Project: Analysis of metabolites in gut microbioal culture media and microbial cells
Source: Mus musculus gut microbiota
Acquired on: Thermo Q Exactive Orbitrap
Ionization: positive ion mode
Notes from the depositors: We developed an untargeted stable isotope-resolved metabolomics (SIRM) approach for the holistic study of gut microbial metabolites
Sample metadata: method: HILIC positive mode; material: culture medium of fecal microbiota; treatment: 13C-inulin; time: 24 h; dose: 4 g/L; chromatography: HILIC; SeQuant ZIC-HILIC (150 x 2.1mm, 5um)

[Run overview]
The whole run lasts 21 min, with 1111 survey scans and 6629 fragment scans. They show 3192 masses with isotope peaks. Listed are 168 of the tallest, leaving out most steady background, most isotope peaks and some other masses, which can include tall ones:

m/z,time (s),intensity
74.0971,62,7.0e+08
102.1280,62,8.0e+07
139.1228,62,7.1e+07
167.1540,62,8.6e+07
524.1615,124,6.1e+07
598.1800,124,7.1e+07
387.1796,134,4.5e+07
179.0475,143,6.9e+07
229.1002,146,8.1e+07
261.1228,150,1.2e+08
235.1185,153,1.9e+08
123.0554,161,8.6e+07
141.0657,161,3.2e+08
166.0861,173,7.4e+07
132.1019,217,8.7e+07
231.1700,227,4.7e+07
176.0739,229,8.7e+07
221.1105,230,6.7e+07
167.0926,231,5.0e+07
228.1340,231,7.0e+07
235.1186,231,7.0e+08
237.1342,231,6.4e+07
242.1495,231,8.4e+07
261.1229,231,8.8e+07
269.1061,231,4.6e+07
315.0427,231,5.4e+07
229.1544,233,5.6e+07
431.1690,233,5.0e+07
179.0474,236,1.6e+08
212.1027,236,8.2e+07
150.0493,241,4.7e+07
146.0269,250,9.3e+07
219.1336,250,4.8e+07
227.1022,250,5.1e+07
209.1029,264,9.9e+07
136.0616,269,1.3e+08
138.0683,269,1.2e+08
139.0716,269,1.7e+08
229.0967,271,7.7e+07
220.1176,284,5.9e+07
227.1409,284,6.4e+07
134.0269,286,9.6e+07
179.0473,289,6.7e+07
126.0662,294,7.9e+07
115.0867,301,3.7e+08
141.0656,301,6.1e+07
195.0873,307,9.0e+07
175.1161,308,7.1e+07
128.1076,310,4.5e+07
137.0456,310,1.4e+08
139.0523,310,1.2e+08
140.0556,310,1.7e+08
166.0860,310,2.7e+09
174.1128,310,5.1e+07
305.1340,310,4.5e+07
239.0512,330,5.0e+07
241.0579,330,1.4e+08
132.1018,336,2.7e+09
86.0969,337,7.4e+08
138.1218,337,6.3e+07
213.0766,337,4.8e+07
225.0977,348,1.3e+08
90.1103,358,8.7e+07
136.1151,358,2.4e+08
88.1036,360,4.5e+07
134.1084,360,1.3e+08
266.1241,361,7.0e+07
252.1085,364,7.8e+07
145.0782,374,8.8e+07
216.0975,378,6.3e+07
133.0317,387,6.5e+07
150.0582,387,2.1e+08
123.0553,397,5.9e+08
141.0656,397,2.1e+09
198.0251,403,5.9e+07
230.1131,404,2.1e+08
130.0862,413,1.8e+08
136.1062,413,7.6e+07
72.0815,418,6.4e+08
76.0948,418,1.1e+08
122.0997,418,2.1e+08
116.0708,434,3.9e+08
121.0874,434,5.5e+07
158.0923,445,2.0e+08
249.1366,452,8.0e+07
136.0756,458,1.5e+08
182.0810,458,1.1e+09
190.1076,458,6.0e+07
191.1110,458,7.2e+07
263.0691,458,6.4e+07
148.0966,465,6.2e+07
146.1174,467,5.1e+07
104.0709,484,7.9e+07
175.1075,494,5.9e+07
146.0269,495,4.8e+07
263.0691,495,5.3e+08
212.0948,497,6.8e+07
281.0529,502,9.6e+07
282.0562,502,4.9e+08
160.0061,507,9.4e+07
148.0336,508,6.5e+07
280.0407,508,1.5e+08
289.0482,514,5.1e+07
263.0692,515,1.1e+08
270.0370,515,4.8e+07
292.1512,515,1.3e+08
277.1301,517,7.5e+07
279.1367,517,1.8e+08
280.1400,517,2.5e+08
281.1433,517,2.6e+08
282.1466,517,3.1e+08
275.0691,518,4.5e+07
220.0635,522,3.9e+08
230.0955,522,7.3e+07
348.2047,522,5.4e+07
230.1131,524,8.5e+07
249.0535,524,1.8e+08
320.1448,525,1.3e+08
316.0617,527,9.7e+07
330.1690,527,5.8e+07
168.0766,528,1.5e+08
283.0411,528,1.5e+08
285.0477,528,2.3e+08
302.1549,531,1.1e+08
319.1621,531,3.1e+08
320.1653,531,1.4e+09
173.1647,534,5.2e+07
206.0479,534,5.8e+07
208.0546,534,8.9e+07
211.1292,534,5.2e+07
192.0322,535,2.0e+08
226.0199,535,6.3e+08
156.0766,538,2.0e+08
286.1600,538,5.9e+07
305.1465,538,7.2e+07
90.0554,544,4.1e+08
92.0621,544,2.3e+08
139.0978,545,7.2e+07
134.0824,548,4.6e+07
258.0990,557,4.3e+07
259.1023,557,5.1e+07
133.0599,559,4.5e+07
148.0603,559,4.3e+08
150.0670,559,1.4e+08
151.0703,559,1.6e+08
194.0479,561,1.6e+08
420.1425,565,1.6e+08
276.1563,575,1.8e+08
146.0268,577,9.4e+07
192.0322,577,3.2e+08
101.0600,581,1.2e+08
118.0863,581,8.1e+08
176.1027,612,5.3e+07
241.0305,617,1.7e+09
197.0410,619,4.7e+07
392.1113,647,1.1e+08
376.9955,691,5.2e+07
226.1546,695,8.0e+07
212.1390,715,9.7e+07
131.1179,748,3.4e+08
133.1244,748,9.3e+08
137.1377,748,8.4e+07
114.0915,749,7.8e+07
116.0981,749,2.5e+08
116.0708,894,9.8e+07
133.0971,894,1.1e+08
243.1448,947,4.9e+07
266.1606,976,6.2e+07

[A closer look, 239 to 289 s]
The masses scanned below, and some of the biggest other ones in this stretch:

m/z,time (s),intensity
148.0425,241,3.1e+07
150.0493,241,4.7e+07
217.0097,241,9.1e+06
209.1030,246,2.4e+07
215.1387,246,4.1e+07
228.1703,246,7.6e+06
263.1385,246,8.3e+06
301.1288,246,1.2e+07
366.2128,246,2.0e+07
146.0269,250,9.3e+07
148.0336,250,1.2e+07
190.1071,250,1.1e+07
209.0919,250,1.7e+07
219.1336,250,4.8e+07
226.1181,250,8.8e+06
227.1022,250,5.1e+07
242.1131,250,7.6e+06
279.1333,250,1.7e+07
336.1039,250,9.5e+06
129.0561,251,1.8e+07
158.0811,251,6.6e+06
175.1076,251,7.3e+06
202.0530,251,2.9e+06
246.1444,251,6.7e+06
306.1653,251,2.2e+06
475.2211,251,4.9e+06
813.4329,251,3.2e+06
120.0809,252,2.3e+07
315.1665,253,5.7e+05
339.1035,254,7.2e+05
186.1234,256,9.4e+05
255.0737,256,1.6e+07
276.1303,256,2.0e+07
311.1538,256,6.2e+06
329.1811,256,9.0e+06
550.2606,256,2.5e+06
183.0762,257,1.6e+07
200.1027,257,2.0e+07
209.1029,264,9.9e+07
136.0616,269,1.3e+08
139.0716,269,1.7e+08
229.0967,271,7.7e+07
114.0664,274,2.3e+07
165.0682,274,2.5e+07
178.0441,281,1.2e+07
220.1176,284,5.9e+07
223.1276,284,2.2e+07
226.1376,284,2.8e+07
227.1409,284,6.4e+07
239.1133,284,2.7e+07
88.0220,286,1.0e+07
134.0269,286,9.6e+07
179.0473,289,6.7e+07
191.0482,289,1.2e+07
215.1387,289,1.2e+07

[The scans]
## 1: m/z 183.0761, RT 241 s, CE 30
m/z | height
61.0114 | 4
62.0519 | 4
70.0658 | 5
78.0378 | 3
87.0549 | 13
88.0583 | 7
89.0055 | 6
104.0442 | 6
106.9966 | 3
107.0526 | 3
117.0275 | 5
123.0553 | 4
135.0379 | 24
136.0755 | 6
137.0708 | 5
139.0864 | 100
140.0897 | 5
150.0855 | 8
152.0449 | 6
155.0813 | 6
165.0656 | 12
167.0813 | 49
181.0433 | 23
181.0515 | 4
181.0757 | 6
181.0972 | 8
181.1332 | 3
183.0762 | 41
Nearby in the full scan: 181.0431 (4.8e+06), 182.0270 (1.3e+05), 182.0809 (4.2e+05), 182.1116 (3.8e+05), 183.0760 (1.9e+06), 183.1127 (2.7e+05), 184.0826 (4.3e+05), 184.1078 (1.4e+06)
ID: Composition C8H11N2O3+; not identified further. (p = 0.99).
Peak assignments:
  183.0762 precursor
  165.0656 C8H9N2O2+ (H2O lost)
  155.0813 C7H11N2O2+ (CO lost)
  139.0864 C7H11N2O+ (CO2 lost)
  137.0708 C7H9N2O+ (CH2O2 lost)
  123.0553 C6H7N2O+ (C2H4O2 lost)
  87.0549 C3H7N2O+ (C5H4O2 lost)
  70.0658 C4H8N+

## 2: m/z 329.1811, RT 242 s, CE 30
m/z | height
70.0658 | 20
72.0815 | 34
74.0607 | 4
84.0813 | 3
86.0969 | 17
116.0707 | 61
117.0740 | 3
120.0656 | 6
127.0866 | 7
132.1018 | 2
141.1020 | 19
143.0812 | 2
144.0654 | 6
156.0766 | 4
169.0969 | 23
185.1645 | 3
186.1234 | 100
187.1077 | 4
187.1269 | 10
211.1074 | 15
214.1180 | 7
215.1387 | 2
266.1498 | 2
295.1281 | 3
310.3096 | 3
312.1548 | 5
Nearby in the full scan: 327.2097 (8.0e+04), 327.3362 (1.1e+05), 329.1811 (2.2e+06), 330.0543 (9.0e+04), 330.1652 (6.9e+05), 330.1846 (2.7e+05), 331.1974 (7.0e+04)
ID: Likely formula C14H24N4O5 ([M+H]+, ion C14H25N4O5+). (p = 0.97). Class: Carboxylic acids and derivatives.
Peak assignments:
  312.1548 C14H22N3O5+ (NH3 lost)
  214.1180 C9H16N3O3+
  211.1074 C10H15N2O3+
  186.1234 C8H16N3O2+
  169.0969 C8H13N2O2+
  144.0654 C6H10NO3+
  141.1020 C7H13N2O+
  127.0866 C6H11N2O+
  120.0656 C4H10NO3+
  116.0707 C5H10NO2+
  86.0969 C5H12N+
  72.0815 C4H10N+
  70.0658 C4H8N+
Structure candidates for C14H24N4O5 [M+H]+, most likely first:
  Asn-Val-Pro, CC(C)C(NC(=O)C(N)CC(N)=O)C(=O)N1CCCC1C(=O)O 0.55
  other 0.45

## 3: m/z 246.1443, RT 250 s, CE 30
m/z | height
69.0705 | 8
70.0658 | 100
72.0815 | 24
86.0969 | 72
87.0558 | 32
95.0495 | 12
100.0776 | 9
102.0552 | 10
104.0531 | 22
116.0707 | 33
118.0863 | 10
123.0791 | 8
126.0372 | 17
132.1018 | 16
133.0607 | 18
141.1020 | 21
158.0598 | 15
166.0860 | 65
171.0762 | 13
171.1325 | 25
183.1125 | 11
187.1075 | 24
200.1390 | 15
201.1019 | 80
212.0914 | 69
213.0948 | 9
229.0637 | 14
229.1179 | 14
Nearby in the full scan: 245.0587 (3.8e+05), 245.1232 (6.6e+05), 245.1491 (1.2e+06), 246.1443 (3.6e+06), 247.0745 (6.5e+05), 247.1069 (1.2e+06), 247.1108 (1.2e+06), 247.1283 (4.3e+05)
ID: Likely formula C10H19N3O4 ([M+H]+, ion C10H20N3O4+). (p = 0.97).
Peak assignments:
  229.1179 C10H17N2O4+ (NH3 lost)
  200.1390 C9H18N3O2+ (CH2O2 lost)
  187.1075 C8H15N2O3+ (C2H5NO lost)
  183.1125 C9H15N2O2+ (CH5NO2 lost)
  171.0762 C7H11N2O3+ (C3H9NO lost)
  166.0860 C9H12NO2+
  141.1020 C7H13N2O+
  133.0607 C4H9N2O3+
  132.1018 C6H14NO2+
  118.0863 C5H12NO2+
  116.0707 C5H10NO2+
  102.0552 C4H8NO2+
  95.0495 C6H7O+
  87.0558 C3H7N2O+
  86.0969 C5H12N+
  72.0815 C4H10N+
  70.0658 C4H8N+
  69.0705 C5H9+

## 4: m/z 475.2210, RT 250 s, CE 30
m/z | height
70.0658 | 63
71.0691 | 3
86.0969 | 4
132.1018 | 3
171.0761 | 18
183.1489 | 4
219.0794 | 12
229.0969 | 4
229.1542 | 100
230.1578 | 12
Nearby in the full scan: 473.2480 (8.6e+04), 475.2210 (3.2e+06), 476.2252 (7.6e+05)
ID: Composition C20H35N4O7S+; not identified further. (p = 1.00).
Peak assignments:
  229.1542 C11H21N2O3+
  219.0794 C8H15N2O3S+
  183.1489 C10H19N2O+
  171.0761 C7H11N2O3+
  86.0969 C5H12N+
  70.0658 C4H8N+

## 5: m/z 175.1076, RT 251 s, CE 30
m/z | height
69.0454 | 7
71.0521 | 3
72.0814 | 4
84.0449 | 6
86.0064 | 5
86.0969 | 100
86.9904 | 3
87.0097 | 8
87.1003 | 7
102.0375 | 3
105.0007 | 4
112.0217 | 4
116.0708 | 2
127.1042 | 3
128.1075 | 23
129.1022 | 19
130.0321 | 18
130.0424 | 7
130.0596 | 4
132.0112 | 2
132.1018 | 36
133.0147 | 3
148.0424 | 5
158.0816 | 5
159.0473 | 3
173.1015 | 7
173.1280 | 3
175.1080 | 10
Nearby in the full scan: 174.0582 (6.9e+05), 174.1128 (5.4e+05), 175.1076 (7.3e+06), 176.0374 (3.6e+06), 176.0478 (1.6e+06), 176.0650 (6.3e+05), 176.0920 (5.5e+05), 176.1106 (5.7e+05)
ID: Likely formula C7H14N2O3 ([M+H]+, ion C7H15N2O3+). (p = 0.97).
Peak assignments:
  175.1080 precursor
  158.0816 C7H12NO3+ (NH3 lost)
  132.1018 C6H14NO2+ (HNCO lost)
  129.1022 C6H13N2O+ (CH2O2 lost)
  86.0969 C5H12N+ (C2H3NO3 lost)
  84.0449 C4H6NO+ (C3H9NO2 lost)
  72.0814 C4H10N+
  69.0454 C3H5N2+

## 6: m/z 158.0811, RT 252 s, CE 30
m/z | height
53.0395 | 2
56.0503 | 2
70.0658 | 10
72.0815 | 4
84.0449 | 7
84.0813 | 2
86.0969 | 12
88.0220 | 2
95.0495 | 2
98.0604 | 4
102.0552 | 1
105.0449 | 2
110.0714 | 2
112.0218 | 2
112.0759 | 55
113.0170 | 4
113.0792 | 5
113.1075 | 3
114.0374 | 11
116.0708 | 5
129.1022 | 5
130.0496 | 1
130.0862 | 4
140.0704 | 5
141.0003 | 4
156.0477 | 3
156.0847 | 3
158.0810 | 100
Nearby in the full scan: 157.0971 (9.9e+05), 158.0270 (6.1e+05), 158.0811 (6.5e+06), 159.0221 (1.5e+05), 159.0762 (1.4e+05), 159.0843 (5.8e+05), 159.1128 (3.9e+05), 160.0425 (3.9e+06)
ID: Appears at about the same time as scan 5, and the two masses fit one molecule, C7H14N2O3, as [M+H]+ there and [M+H-NH3]+ here. The ion is then C7H12NO3+.
Peak assignments:
  158.0810 precursor
  140.0704 C7H10NO2+ (H2O lost)
  130.0862 C6H12NO2+ (CO lost)
  116.0708 C5H10NO2+ (C2H2O lost)
  112.0759 C6H10NO+ (CH2O2 lost)
  98.0604 C5H8NO+ (C2H4O2 lost)
  95.0495 C6H7O+ (CH5NO2 lost)
  86.0969 C5H12N+ (C2O3 lost)
  84.0449 C4H6NO+ (C3H6O2 lost)
  72.0815 C4H10N+ (C3H2O3 lost)
  70.0658 C4H8N+ (C3H4O3 lost)

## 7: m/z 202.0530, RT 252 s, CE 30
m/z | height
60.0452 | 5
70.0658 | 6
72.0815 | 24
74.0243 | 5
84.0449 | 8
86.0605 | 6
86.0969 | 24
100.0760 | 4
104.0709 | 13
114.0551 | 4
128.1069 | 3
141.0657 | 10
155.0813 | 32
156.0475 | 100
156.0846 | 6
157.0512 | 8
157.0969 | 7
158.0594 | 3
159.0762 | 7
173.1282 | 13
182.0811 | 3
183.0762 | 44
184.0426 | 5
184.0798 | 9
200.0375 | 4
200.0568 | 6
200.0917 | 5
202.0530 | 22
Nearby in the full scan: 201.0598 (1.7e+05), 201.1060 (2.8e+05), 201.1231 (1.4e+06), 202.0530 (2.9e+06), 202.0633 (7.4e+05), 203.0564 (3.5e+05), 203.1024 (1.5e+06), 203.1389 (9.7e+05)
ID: Tentative composition C8H12NO3S+. (p = 0.78).
Peak assignments:
  202.0530 precursor
  184.0426 C8H10NO2S+ (H2O lost)
  156.0475 C7H10NOS+ (CH2O2 lost)
  104.0709 C4H10NO2+ (C4H2OS lost)
  86.0969 C5H12N+
  86.0605 C4H8NO+
  84.0449 C4H6NO+
  74.0243 C2H4NO2+
  72.0815 C4H10N+
  70.0658 C4H8N+
  60.0452 C2H6NO+

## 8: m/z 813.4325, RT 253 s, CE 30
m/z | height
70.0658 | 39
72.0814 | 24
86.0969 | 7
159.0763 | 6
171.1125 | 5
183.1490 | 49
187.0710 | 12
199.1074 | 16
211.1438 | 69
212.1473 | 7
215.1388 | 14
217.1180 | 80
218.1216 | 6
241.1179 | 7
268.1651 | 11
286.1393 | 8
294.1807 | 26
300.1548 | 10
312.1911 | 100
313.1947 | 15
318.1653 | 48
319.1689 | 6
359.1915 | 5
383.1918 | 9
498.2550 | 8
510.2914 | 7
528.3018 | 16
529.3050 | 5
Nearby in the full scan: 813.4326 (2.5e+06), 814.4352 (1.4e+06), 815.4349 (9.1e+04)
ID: Likely formula C36H60N8O13 ([M+H]+, ion C36H61N8O13+). (p = 0.93).
Peak assignments:
  318.1653 C13H24N3O6+
  312.1911 C15H26N3O4+
  300.1548 C13H22N3O5+
  294.1807 C15H24N3O3+
  286.1393 C12H20N3O5+
  268.1651 C13H22N3O3+
  241.1179 C11H17N2O4+
  217.1180 C9H17N2O4+
  215.1388 C10H19N2O3+
  211.1438 C11H19N2O2+
  199.1074 C9H15N2O3+
  187.0710 C7H11N2O4+
  183.1490 C10H19N2O+
  171.1125 C8H15N2O2+
  159.0763 C6H11N2O3+
  86.0969 C5H12N+
  72.0814 C4H10N+
  70.0658 C4H8N+

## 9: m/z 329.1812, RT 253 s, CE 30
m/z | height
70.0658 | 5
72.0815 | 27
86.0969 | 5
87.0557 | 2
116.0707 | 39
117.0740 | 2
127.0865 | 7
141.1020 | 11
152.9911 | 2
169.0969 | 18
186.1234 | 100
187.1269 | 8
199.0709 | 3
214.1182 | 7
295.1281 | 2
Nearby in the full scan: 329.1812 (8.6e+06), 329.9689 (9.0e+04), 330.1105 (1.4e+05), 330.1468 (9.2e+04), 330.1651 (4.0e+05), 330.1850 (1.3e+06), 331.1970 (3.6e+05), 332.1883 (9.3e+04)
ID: Likely formula C14H24N4O5 ([M+H]+, ion C14H25N4O5+). (p = 0.97).
Peak assignments:
  214.1182 C9H16N3O3+
  186.1234 C8H16N3O2+
  169.0969 C8H13N2O2+
  141.1020 C7H13N2O+
  127.0865 C6H11N2O+
  116.0707 C5H10NO2+
  86.0969 C5H12N+
  72.0815 C4H10N+
  70.0658 C4H8N+
Structure candidates for C14H24N4O5 [M+H]+, most likely first:
  Asn-Val-Pro, CC(C)C(NC(=O)C(N)CC(N)=O)C(=O)N1CCCC1C(=O)O 0.56
  other 0.44

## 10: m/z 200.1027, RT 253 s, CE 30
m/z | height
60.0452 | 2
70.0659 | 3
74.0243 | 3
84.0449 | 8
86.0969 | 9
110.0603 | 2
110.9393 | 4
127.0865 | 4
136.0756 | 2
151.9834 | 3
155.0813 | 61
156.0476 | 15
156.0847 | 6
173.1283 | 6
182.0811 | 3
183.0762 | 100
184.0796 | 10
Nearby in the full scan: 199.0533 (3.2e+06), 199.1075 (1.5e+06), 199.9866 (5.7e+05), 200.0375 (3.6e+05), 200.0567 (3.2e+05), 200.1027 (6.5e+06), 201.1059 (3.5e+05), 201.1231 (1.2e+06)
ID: Composition C8H14N3O3+; not identified further. (p = 0.99).
Peak assignments:
  183.0762 C8H11N2O3+ (NH3 lost)
  155.0813 C7H11N2O2+ (CH3NO lost)
  86.0969 C5H12N+
  84.0449 C4H6NO+

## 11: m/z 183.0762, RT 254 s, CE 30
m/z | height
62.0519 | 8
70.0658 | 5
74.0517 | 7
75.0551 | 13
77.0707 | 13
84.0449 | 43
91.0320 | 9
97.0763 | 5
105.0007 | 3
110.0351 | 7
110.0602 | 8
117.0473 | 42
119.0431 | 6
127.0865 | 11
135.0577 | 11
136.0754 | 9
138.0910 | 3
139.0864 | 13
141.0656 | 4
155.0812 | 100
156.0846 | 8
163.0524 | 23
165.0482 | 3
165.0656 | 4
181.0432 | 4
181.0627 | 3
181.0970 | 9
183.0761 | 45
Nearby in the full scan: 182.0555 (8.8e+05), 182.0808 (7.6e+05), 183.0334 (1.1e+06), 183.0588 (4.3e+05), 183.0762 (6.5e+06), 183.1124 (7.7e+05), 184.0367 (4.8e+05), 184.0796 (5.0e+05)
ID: Comes out with scan 10, whose fragments include this mass, so it may be a piece formed before the scan. Going by this scan only: Tentative composition C8H11N2O3+. (p = 0.65).
Peak assignments:
  183.0761 precursor
  165.0656 C8H9N2O2+ (H2O lost)
  155.0812 C7H11N2O2+ (CO lost)
  139.0864 C7H11N2O+ (CO2 lost)
  127.0865 C6H11N2O+ (C2O2 lost)
  110.0602 C6H8NO+ (C2H3NO2 lost)
  97.0763 C5H9N2+ (C3H2O3 lost)
  84.0449 C4H6NO+ (C4H5NO2 lost)
  75.0551 C2H7N2O+
  70.0658 C4H8N+

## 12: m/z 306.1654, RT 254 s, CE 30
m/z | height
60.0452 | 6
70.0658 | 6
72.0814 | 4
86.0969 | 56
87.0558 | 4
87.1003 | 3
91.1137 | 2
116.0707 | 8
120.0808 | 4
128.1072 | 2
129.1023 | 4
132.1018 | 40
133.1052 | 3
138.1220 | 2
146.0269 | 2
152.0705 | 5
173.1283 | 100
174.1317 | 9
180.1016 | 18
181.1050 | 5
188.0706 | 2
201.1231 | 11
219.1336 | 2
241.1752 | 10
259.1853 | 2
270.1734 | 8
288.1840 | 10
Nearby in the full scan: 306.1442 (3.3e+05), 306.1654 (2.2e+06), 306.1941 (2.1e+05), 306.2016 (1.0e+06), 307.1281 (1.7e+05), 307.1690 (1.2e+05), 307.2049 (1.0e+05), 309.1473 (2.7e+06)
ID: Likely formula C12H23N3O6 ([M+H]+, ion C12H24N3O6+). (p = 0.92).
Peak assignments:
  201.1231 C9H17N2O3+
  180.1016 C10H14NO2+
  173.1283 C8H17N2O2+
  152.0705 C8H10NO2+
  132.1018 C6H14NO2+
  116.0707 C5H10NO2+
  87.0558 C3H7N2O+
  86.0969 C5H12N+
  70.0658 C4H8N+
  60.0452 C2H6NO+
Structure candidates for C12H23N3O6 [M+H]+, most likely first:
  Ser-Leu-Ser, CC(C)CC(NC(=O)C(N)CO)C(=O)NC(CO)C(=O)O 0.16
  Ser-Ile-Ser, CCC(C)C(NC(=O)C(N)CO)C(=O)NC(CO)C(=O)O 0.04
  other 0.80

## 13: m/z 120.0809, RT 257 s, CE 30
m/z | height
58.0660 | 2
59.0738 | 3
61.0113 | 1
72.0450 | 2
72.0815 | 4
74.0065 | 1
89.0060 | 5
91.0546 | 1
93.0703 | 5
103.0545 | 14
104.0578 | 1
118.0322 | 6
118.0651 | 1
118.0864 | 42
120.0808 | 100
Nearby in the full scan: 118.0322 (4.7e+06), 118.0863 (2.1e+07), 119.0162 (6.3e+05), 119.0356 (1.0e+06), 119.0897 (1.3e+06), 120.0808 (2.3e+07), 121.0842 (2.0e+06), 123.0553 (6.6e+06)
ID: Composition C8H10N+; not identified further.

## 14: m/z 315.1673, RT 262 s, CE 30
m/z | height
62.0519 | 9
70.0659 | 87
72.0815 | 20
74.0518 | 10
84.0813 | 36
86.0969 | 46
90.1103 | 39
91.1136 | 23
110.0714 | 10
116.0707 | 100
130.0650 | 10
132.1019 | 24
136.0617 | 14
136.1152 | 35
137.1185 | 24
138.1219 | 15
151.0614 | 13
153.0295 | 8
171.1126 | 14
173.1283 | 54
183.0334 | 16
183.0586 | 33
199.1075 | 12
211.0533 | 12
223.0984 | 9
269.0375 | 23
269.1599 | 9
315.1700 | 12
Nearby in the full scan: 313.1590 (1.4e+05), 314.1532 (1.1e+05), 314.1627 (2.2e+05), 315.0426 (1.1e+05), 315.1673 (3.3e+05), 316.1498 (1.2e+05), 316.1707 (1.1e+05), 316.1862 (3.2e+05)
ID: Small ions: 153.0295 C6H5N2O3+, 151.0614 C6H7N4O+, 136.0617 C5H6N5+, 132.1019 C6H14NO2+, 130.0650 C9H8N+, 116.0707 C5H10NO2+, 110.0714 C5H8N3+, 86.0969 C5H12N+, 84.0813 C5H10N+. No confident formula. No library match.

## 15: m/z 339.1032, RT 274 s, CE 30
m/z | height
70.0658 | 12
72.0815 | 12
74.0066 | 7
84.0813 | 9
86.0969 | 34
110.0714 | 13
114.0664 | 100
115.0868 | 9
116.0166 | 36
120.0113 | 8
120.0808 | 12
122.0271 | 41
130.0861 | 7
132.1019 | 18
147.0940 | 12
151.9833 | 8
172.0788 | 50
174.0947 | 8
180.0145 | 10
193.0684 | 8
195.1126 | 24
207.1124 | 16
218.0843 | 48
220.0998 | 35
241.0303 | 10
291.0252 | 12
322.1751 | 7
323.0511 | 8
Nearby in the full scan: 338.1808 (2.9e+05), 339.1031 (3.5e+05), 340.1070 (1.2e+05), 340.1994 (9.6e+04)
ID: Small ions: 132.1019 C6H14NO2+, 130.0861 C6H12NO2+, 120.0808 C8H10N+, 115.0868 C5H11N2O+, 114.0664 C4H8N3O+, 110.0714 C5H8N3+, 86.0969 C5H12N+, 84.0813 C5H10N+, 72.0815 C4H10N+, 70.0658 C4H8N+. No confident formula. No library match.

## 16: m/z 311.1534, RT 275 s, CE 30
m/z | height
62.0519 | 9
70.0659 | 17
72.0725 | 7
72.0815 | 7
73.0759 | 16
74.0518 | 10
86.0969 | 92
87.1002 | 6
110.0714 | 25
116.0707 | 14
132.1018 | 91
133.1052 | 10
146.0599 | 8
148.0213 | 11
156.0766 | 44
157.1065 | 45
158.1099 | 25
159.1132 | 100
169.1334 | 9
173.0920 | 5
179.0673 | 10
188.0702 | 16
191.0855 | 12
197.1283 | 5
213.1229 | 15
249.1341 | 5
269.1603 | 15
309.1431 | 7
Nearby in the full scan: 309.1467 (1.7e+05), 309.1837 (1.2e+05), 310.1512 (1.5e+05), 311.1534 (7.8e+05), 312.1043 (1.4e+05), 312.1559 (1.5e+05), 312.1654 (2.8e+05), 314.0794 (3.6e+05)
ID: Small ions: 169.1334 C9H17N2O+, 159.1132 C7H15N2O2+, 156.0766 C6H10N3O2+, 132.1018 C6H14NO2+, 116.0707 C5H10NO2+, 110.0714 C5H8N3+, 86.0969 C5H12N+, 73.0759 C3H9N2+. Candidate ion formulas, none certain: C14H23N4O2S+ 0.38. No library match.

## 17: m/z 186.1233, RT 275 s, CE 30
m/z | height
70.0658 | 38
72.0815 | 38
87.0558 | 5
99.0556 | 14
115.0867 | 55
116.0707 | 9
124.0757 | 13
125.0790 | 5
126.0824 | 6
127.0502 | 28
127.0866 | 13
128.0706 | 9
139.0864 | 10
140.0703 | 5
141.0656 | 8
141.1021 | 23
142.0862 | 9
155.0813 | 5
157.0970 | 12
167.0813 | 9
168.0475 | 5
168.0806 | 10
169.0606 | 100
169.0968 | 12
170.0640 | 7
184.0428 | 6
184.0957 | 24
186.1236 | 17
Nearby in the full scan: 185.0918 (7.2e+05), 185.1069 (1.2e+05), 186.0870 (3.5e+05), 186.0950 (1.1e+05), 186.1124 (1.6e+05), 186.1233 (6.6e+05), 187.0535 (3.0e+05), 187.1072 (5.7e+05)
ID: This mass peaks at the same time as that of scan 2, whose fragments include this mass, so it may be a piece broken off in the ion source. From this scan alone: Composition C8H16N3O2+; not identified further. (p = 0.96) The spectrum may be mixed.
Peak assignments:
  186.1236 precursor
  169.0968 C8H13N2O2+ (NH3 lost)
  157.0970 C7H13N2O2+ (CH3N lost)
  155.0813 C7H11N2O2+ (CH5N lost)
  142.0862 C7H12NO2+ (CH4N2 lost)
  141.1021 C7H13N2O+ (CH3NO lost)
  141.0656 C6H9N2O2+ (C2H7N lost)
  140.0703 C7H10NO2+ (CH6N2 lost)
  139.0864 C7H11N2O+ (CH5NO lost)
  128.0706 C6H10NO2+ (C2H6N2 lost)
  127.0866 C6H11N2O+ (C2H5NO lost)
  127.0502 C5H7N2O2+ (C3H9N lost)
  124.0757 C7H10NO+ (CH6N2O lost)
  116.0707 C5H10NO2+ (C3H6N2 lost)
  115.0867 C5H11N2O+ (C3H5NO lost)
  99.0556 C4H7N2O+ (C4H9NO lost)
  87.0558 C3H7N2O+ (C5H9NO lost)
  72.0815 C4H10N+
  70.0658 C4H8N+

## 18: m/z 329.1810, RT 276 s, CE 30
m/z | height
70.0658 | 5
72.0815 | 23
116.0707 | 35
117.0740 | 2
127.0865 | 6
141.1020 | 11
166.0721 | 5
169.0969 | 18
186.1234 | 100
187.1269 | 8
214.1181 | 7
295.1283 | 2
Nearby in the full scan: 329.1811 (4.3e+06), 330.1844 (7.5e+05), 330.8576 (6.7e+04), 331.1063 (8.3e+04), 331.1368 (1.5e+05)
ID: Tentatively Asn-Val-Pro, CC(C)C(NC(=O)C(N)CC(N)=O)C(=O)N1CCCC1C(=O)O or a related isomer (C14H24N4O5, [M+H]+). (p = 0.60).
Peak assignments:
  214.1181 C9H16N3O3+
  186.1234 C8H16N3O2+
  169.0969 C8H13N2O2+
  141.1020 C7H13N2O+
  127.0865 C6H11N2O+
  116.0707 C5H10NO2+
  72.0815 C4H10N+
  70.0658 C4H8N+

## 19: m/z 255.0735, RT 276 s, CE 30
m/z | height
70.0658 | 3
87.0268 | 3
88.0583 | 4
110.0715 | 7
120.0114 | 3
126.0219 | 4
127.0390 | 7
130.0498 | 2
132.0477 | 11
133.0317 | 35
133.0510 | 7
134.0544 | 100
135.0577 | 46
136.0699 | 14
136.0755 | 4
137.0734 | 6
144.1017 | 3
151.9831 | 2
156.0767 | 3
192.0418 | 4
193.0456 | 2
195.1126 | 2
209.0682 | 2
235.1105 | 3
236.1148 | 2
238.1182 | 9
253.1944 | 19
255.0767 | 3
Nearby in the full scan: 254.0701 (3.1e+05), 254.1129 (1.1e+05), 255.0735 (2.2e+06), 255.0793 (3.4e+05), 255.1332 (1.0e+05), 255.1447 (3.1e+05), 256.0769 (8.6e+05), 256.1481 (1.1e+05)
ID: Small ions: 133.0510 C6H5N4+, 127.0390 C6H7O3+, 110.0715 C5H8N3+. No confident formula. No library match.

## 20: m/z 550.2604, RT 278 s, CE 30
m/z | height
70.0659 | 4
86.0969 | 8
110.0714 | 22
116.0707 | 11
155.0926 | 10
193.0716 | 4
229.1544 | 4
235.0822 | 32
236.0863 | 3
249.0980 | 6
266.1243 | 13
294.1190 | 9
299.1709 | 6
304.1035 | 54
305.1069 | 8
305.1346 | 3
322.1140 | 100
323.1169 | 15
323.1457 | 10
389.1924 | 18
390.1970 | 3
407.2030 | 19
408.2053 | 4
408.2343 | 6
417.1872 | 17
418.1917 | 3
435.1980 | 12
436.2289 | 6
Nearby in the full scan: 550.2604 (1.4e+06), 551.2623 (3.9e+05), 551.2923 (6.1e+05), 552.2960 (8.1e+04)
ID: Small ions: 155.0926 C6H11N4O+, 116.0707 C5H10NO2+, 110.0714 C5H8N3+, 86.0969 C5H12N+. No confident formula. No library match.

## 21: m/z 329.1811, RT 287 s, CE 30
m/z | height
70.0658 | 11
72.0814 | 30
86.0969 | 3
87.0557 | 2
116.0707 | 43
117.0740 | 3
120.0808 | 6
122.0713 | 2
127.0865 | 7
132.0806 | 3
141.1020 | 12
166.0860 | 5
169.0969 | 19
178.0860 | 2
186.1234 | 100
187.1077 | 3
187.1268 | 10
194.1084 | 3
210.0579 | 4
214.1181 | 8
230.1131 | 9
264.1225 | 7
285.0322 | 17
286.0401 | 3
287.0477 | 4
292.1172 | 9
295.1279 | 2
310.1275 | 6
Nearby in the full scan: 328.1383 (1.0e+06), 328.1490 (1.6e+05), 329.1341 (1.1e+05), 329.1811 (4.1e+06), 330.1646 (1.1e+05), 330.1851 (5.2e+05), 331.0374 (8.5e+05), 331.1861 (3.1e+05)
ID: Likely formula C14H24N4O5 ([M+H]+, ion C14H25N4O5+). (p = 0.94).
Peak assignments:
  230.1131 C9H16N3O4+ (C5H9NO lost)
  214.1181 C9H16N3O3+
  186.1234 C8H16N3O2+
  169.0969 C8H13N2O2+
  166.0860 C9H12NO2+
  141.1020 C7H13N2O+
  127.0865 C6H11N2O+
  120.0808 C8H10N+
  116.0707 C5H10NO2+
  72.0814 C4H10N+
  70.0658 C4H8N+
Structure candidates for C14H24N4O5 [M+H]+, most likely first:
  Asn-Val-Pro, CC(C)C(NC(=O)C(N)CC(N)=O)C(=O)N1CCCC1C(=O)O 0.54
  other 0.46

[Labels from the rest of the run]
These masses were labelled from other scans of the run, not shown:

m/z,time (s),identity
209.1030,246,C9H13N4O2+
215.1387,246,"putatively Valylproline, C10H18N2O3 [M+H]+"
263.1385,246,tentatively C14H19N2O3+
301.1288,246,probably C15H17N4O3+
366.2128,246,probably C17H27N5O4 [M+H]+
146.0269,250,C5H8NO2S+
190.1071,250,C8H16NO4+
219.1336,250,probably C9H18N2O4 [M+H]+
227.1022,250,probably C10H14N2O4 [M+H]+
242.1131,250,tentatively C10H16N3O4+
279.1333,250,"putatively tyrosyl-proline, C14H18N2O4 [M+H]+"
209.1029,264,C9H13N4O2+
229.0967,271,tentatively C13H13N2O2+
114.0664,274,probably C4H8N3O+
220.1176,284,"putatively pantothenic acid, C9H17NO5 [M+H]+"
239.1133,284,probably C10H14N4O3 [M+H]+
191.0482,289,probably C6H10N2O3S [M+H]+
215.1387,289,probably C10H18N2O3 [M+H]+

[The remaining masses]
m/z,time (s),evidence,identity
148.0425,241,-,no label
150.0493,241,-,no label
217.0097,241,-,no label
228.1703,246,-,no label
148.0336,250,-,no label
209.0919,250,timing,probably [M+H-H2O]+ of the molecule that gives 227.1022 (C10H14N2O4)
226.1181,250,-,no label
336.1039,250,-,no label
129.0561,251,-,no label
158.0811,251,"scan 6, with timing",probably [M+H-NH3]+ of the molecule that gives 175.1076 (C7H14N2O3)
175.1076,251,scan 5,probably C7H14N2O3 [M+H]+
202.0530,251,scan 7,tentatively C8H12NO3S+
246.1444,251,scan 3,probably C10H19N3O4 [M+H]+
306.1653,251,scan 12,probably C12H23N3O6 [M+H]+
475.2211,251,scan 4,C20H35N4O7S+
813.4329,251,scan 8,probably C36H60N8O13 [M+H]+
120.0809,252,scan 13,probably C8H10N+
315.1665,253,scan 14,no label
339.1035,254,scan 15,no label
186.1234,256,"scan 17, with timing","C8H16N3O2+, probably an in-source fragment of the molecule that gives 329.1811 (tentatively Asn-Val-Pro or an isomer)"
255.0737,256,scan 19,no label
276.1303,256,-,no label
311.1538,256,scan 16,no label
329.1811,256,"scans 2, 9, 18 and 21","tentatively Asn-Val-Pro or an isomer, C14H24N4O5 [M+H]+"
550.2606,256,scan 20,no label
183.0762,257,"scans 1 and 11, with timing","C8H11N2O3+, probably an in-source fragment of the molecule that gives 200.1027 (C8H14N3O3+)"
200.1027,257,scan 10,C8H14N3O3+
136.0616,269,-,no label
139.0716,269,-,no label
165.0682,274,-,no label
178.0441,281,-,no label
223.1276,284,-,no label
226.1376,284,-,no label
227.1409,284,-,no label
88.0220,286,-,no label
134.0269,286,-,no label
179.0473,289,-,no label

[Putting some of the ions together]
- At 250 s, 2 masses probably come from one molecule, C10H14N2O4: 227.1022 [M+H]+ and 209.0919 [M+H-H2O]+.
- At 251 s, 2 masses probably come from one molecule, C7H14N2O3: 175.1076 [M+H]+ and 158.0811 [M+H-NH3]+.
- At 256 s, 2 masses probably come from one molecule, tentatively Asn-Val-Pro or an isomer (C14H24N4O5): 329.1811 [M+H]+ and 186.1234 fragment.